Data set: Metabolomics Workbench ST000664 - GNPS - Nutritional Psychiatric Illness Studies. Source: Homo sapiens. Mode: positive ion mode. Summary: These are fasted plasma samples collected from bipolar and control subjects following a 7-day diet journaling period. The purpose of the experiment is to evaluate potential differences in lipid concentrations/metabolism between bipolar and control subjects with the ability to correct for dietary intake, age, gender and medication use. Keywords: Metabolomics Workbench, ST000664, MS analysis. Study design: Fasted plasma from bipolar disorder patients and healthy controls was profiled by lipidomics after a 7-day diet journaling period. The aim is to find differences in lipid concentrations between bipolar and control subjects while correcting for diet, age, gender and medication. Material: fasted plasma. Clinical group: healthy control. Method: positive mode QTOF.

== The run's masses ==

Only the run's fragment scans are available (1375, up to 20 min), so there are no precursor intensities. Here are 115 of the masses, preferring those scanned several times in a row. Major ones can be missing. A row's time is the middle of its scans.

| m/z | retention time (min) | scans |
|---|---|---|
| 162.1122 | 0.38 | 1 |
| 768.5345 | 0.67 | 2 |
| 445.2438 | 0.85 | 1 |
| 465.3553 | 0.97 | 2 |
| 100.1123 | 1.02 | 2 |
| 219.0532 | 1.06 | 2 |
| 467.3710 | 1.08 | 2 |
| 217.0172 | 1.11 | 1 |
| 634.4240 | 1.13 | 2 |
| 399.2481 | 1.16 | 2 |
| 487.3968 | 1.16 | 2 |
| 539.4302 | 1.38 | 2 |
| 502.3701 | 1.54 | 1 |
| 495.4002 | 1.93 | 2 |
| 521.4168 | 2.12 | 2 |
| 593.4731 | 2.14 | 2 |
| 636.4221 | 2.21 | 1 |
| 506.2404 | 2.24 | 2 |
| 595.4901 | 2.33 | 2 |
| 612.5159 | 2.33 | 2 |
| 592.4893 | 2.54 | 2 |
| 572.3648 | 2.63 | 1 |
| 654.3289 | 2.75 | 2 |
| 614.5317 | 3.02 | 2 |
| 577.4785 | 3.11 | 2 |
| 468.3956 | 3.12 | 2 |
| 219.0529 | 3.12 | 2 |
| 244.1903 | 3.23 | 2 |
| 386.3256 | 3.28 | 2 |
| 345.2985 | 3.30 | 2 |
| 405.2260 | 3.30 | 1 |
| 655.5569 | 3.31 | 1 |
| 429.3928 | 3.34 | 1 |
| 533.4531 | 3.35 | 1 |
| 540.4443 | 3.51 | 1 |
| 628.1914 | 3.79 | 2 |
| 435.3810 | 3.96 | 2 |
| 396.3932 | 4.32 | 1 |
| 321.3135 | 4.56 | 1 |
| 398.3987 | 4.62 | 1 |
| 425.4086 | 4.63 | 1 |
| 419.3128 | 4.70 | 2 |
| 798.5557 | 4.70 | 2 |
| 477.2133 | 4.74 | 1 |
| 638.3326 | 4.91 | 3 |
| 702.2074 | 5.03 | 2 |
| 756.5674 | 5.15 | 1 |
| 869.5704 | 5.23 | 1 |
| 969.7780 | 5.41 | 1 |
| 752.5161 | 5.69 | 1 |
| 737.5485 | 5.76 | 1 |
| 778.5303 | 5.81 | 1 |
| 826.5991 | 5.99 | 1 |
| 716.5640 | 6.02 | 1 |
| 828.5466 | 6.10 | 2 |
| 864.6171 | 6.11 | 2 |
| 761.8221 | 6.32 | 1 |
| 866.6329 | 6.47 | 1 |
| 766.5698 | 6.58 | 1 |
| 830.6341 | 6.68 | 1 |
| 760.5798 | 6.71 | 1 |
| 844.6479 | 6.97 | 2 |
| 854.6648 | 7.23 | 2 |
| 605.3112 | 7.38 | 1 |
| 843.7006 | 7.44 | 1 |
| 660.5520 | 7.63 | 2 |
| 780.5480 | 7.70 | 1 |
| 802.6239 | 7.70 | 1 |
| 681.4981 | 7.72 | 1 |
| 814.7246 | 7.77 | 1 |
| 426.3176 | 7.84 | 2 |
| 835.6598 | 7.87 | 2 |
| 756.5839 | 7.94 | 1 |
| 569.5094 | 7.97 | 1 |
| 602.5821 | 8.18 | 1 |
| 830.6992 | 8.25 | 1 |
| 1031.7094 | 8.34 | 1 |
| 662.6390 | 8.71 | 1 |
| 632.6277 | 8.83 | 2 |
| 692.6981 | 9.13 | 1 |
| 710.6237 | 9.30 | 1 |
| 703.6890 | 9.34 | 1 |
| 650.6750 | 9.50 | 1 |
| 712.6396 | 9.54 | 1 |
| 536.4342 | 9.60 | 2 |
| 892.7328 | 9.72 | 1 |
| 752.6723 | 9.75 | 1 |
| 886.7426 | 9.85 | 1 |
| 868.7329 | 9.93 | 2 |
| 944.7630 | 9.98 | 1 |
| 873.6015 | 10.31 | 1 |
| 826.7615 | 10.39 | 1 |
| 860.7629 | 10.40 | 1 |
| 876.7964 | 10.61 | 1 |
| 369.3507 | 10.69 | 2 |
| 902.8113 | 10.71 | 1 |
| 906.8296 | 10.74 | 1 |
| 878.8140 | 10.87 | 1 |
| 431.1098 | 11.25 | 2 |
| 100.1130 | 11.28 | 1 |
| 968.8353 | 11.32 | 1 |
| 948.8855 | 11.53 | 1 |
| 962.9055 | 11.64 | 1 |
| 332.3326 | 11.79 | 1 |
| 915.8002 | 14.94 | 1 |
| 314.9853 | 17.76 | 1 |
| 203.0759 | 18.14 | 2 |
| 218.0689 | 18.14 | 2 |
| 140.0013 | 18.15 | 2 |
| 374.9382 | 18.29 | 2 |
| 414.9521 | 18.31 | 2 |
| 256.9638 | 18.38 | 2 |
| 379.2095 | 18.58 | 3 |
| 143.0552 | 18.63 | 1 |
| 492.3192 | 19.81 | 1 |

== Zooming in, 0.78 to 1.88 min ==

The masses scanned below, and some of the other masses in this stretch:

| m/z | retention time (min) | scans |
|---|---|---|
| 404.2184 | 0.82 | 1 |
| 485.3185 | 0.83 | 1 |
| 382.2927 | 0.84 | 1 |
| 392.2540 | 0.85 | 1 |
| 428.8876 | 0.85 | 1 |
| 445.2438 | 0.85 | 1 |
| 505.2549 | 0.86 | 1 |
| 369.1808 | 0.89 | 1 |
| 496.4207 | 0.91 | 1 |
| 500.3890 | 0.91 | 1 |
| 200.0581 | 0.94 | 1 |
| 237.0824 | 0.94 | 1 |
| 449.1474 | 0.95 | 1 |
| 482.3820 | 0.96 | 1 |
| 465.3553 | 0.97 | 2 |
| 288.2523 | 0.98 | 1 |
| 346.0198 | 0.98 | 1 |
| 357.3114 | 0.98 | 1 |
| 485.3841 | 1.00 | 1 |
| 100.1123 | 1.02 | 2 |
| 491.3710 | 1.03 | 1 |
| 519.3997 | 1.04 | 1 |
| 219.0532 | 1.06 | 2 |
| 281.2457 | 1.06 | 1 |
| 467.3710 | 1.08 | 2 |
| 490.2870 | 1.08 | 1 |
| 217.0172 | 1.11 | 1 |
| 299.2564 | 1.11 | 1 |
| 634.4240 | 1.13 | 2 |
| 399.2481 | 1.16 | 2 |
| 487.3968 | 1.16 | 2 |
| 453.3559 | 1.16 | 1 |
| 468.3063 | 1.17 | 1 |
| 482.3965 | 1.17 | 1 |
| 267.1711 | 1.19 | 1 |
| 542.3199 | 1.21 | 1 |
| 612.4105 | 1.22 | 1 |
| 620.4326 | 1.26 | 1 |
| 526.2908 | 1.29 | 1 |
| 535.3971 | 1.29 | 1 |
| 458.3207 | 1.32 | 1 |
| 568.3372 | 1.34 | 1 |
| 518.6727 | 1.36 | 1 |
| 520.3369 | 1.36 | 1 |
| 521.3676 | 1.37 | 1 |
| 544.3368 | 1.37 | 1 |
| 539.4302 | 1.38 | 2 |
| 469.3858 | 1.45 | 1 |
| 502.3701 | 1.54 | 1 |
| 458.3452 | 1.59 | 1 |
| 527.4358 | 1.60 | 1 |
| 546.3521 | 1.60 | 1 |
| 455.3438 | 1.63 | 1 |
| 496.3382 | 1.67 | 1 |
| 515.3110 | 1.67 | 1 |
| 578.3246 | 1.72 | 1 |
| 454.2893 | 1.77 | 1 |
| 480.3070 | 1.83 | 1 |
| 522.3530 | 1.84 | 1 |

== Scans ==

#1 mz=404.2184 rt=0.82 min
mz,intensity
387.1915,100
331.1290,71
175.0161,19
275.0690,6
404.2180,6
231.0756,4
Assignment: Likely metal adduct ion. Confidence 0.57.

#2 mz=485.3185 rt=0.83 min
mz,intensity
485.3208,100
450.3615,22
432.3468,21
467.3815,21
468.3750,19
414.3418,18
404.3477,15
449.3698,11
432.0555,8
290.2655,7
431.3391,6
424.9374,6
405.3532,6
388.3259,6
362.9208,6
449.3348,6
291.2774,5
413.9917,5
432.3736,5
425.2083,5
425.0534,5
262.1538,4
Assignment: No annotation.

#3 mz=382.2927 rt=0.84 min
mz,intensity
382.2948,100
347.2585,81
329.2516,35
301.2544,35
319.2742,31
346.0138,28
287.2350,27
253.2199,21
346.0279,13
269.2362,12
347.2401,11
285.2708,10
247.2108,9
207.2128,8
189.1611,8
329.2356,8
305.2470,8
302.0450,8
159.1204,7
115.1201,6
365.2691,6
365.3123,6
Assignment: Neutral losses: H2O + NH3 to 347.2585. Fragments: 365.2691 C22H37O4+, 347.2585 C22H35O3+, 305.2470 C20H33O2+, 301.2544 C21H33O+. Ion formula C22H40NO4+; adduct and structure open.

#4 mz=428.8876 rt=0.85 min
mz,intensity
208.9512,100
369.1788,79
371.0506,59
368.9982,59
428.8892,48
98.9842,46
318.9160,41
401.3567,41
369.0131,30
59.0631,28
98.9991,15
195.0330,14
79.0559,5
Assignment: Ion formula C9H16Cl6O4P+; adduct and structure open.

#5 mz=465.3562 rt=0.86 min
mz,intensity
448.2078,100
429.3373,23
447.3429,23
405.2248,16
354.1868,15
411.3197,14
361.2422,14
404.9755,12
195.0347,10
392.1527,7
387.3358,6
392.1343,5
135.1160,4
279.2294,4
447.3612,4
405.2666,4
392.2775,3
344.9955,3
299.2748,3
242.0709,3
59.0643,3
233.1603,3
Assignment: Neutral losses: 2 H2O to 429.3373. Tentative composition C28H49O5+. This scan alone may not settle the call. Much of the strong signal is not assigned to this ion.

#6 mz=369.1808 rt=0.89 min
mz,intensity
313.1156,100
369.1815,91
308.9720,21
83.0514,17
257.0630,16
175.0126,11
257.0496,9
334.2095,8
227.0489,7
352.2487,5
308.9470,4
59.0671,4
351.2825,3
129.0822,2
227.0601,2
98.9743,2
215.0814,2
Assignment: Tentative composition C21H25N2O4+. This scan alone may not settle the call.

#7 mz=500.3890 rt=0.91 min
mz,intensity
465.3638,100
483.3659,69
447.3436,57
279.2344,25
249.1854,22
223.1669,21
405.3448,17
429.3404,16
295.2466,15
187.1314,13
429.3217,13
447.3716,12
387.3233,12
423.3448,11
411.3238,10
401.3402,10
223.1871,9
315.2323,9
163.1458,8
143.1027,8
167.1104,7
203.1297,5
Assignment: Neutral losses: NH3 to 483.3659. Fragment formulas: 483.3659 C28H51O6+, 429.3217 C24H45O6+, 249.1854 C16H25O2+. Tentative composition C28H54NO6+.

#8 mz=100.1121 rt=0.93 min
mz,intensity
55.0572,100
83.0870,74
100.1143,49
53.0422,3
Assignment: Neutral losses: NH3 to 83.0870. Ion formula C6H14N+; adduct and structure open.

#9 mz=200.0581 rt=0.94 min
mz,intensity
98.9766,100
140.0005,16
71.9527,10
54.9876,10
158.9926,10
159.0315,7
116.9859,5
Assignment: Probably not a sample metabolite as such: calcium adduct ion, CaC7H14NO3+. Confidence 0.58.

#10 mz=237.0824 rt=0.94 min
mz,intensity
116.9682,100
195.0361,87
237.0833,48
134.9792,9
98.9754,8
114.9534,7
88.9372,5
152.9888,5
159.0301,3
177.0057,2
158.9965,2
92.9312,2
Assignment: Likely inorganic or metal-containing ion. Confidence 0.93.

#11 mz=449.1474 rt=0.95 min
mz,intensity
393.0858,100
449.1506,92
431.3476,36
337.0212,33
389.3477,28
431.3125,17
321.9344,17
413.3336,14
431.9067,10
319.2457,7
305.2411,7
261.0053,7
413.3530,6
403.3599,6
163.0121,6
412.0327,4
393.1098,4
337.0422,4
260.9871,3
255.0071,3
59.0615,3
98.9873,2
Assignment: Tentative composition C19H31O8P2+. This scan alone may not settle the call.

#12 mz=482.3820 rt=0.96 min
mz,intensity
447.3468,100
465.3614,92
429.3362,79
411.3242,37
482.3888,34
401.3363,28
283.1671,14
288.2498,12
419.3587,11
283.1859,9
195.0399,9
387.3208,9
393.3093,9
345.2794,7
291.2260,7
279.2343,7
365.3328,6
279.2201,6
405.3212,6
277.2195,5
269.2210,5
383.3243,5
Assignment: Neutral losses: NH3 to 465.3614, H2O + NH3 to 447.3468. Tentative composition C28H52NO5+. This ion alone may not settle the call. Confidence 0.84.

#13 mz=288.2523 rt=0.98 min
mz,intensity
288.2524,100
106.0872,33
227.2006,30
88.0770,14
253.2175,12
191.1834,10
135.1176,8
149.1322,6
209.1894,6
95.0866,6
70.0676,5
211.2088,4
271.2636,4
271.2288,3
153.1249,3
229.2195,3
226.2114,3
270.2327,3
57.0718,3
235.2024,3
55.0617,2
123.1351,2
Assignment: Neutral losses: NH3 to 271.2288, H2O + NH3 to 253.2175. Peaks explained: 227.2006 C14H27O2+, 106.0872 C4H12NO2+. Likely Lauryl diethanolamide, CCCCCCCCCCCC(=O)N(CCO)CCO or a close isomer (C16H33NO3, [M+H]+). Confidence 0.86. Likely class: Fatty Acyls.

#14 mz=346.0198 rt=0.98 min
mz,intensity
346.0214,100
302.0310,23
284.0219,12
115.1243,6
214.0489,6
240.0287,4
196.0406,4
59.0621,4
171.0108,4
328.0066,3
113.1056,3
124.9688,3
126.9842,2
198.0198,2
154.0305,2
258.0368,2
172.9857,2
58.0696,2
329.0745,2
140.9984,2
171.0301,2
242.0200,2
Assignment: Neutral losses: CO2 to 302.0310. Assigned product ions: 302.0310 C14H9ClN3O3+, 284.0219 C14H7ClN3O2+, 214.0489 C12H8NO3+. Tentative composition C15H9ClN3O5+. Confidence 0.52.
Structure candidates for C15H8ClN3O5 [M+H]+, most likely first: O=C(O)c1nc2cc(-c3cccc(Cl)c3)c([N+](=O)[O-])cc2[nH]c1=O (0.15) | other (0.85)

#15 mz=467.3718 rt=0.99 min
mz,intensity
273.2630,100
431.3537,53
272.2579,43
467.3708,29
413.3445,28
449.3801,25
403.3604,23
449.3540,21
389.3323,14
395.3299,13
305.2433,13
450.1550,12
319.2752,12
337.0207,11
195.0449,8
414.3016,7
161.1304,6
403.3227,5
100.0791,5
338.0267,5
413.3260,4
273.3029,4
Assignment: Neutral losses: 2 H2O to 431.3537, 3 H2O to 413.3445, CH2O2 + H2O to 403.3604. Tentative composition C28H51O5+. This scan alone may not settle the call.

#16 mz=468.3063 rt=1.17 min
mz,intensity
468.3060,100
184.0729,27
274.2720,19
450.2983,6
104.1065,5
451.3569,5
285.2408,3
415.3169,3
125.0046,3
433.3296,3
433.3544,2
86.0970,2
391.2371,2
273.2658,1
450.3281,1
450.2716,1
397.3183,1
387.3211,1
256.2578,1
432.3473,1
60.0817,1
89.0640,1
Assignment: Assigned ions: 450.2983 C22H45NO6P+, 184.0729 C5H15NO4P+, 104.1065 C5H14NO+. Fragments are those of a lysophosphatidylcholine. Mass fits LPC 14:0, C22H46NO7P, as [M+H]+.

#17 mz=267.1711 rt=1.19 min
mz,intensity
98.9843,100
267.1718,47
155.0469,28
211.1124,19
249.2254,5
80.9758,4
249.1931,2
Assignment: Assigned product ions: 155.0469 C4H12O4P+, 98.9843 H4O4P+. C12H27O4P, seen as [M+H]+; assigned to Tributyl phosphate, CCCCOP(=O)(OCCCC)OCCCC. Confidence 0.92. Likely class: Organic phosphoric acids and derivatives.
Structure candidates for C12H27O4P [M+H]+, most likely first: Tributyl phosphate, CCCCOP(=O)(OCCCC)OCCCC (0.92) | other (0.08)

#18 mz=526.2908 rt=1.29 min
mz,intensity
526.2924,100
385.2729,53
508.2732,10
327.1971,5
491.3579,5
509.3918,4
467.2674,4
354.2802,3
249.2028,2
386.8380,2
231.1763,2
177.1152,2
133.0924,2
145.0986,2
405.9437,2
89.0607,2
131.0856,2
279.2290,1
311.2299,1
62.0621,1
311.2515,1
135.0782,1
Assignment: Fragment formulas: 354.2802 C24H36NO+, 327.1971 C21H27O3+. LPE 22:6, C27H44NO7P, [M+H]+; lysophosphatidylethanolamine by its class-specific fragments.

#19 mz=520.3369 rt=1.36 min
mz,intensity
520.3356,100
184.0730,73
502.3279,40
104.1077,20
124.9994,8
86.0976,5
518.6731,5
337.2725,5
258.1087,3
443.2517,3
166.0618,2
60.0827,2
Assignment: [M+H]+ of LPC 18:2, C26H50NO7P (rule-based lipid annotation).

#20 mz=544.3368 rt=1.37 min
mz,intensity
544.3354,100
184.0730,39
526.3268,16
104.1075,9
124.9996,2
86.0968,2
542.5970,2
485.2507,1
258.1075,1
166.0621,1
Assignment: Fragments: 526.3268 C28H49NO6P+, 184.0730 C5H15NO4P+, 124.9996 C2H6O4P+, 104.1075 C5H14NO+. [M+H]+ of LPC 20:4, C28H50NO7P (rule-based lipid annotation). Double-bond position and branching are not determined.

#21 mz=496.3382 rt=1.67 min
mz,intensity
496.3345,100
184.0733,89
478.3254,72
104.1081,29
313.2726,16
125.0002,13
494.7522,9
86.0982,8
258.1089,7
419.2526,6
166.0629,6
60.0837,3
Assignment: Peaks explained: 313.2726 C19H37O3+, 184.0733 C5H15NO4P+, 125.0002 C2H6O4P+, 104.1081 C5H14NO+. Level 3: LPC 16:0 | C24H50NO7P | [M+H]+.

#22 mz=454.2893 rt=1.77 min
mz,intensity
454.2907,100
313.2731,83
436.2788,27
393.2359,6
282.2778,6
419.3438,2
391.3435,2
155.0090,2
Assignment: Fragments: 313.2731 C19H37O3+, 282.2778 C18H36NO+. Lipid: LPE 16:0 (C21H44NO7P, [M+H]+).

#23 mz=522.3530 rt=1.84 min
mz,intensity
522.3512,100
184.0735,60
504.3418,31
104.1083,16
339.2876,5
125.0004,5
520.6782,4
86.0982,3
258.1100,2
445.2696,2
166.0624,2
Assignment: Assigned product ions: 339.2876 C21H39O3+, 184.0735 C5H15NO4P+, 125.0004 C2H6O4P+. Lipid: LPC 18:1 (C26H52NO7P, [M+H]+).

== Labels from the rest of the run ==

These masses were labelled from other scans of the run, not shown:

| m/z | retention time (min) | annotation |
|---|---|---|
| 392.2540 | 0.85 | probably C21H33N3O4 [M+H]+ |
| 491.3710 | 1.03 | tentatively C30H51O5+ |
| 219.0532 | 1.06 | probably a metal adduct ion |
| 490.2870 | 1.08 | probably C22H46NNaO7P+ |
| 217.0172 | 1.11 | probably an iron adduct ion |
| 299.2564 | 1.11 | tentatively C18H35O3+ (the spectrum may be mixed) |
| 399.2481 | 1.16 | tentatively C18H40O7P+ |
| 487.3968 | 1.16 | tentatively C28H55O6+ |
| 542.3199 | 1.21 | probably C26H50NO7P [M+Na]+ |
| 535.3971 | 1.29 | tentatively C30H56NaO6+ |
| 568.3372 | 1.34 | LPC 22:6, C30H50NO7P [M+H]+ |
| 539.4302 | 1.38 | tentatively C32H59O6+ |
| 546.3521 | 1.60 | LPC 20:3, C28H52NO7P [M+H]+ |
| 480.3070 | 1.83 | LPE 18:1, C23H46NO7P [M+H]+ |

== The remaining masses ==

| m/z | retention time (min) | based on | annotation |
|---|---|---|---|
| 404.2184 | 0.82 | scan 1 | probably a metal adduct ion |
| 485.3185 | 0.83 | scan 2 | not assigned |
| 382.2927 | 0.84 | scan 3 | probably C22H40NO4+ |
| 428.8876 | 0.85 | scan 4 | probably C9H16Cl6O4P+ |
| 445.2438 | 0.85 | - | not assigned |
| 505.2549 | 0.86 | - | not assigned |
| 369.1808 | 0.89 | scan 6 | tentatively C21H25N2O4+ |
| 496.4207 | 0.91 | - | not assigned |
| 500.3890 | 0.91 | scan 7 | tentatively C28H54NO6+ |
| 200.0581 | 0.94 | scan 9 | probably a calcium adduct ion |
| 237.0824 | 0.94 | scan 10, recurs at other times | probably an inorganic or metal-containing ion (perhaps background, or a peak's tail) |
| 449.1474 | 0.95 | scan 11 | tentatively C19H31O8P2+ |
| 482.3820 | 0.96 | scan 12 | tentatively C28H52NO5+ |
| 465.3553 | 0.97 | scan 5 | tentatively C28H49O5+ (the spectrum may be mixed) |
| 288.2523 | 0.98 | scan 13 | likely Lauryl diethanolamide or an isomer, C16H33NO3 [M+H]+, usually a lab contaminant |
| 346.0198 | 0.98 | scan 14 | tentatively C15H9ClN3O5+ |
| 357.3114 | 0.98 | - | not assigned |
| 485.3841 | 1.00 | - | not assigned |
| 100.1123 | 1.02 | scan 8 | probably C6H14N+ |
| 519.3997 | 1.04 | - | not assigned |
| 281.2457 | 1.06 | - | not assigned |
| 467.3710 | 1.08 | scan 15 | tentatively C28H51O5+ |
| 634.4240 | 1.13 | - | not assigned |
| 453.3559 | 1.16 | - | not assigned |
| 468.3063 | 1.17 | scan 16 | LPC 14:0, C22H46NO7P [M+H]+ |
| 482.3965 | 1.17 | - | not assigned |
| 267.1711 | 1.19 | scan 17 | Tributyl phosphate, C12H27O4P [M+H]+, usually a lab contaminant |
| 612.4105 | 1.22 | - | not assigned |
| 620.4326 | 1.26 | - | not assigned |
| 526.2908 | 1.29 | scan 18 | LPE 22:6, C27H44NO7P [M+H]+ |
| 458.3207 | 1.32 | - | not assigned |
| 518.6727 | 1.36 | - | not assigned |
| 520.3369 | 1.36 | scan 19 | LPC 18:2, C26H50NO7P [M+H]+ |
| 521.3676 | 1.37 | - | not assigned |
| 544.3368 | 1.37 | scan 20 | LPC 20:4, C28H50NO7P [M+H]+ |
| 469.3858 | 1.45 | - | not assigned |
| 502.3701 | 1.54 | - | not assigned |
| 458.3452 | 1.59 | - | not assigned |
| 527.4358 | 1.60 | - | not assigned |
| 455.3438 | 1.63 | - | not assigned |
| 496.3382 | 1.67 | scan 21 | LPC 16:0, C24H50NO7P [M+H]+ |
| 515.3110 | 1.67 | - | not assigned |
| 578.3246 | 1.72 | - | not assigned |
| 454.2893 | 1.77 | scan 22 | LPE 16:0, C21H44NO7P [M+H]+ |
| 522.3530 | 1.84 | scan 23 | LPC 18:1, C26H52NO7P [M+H]+ |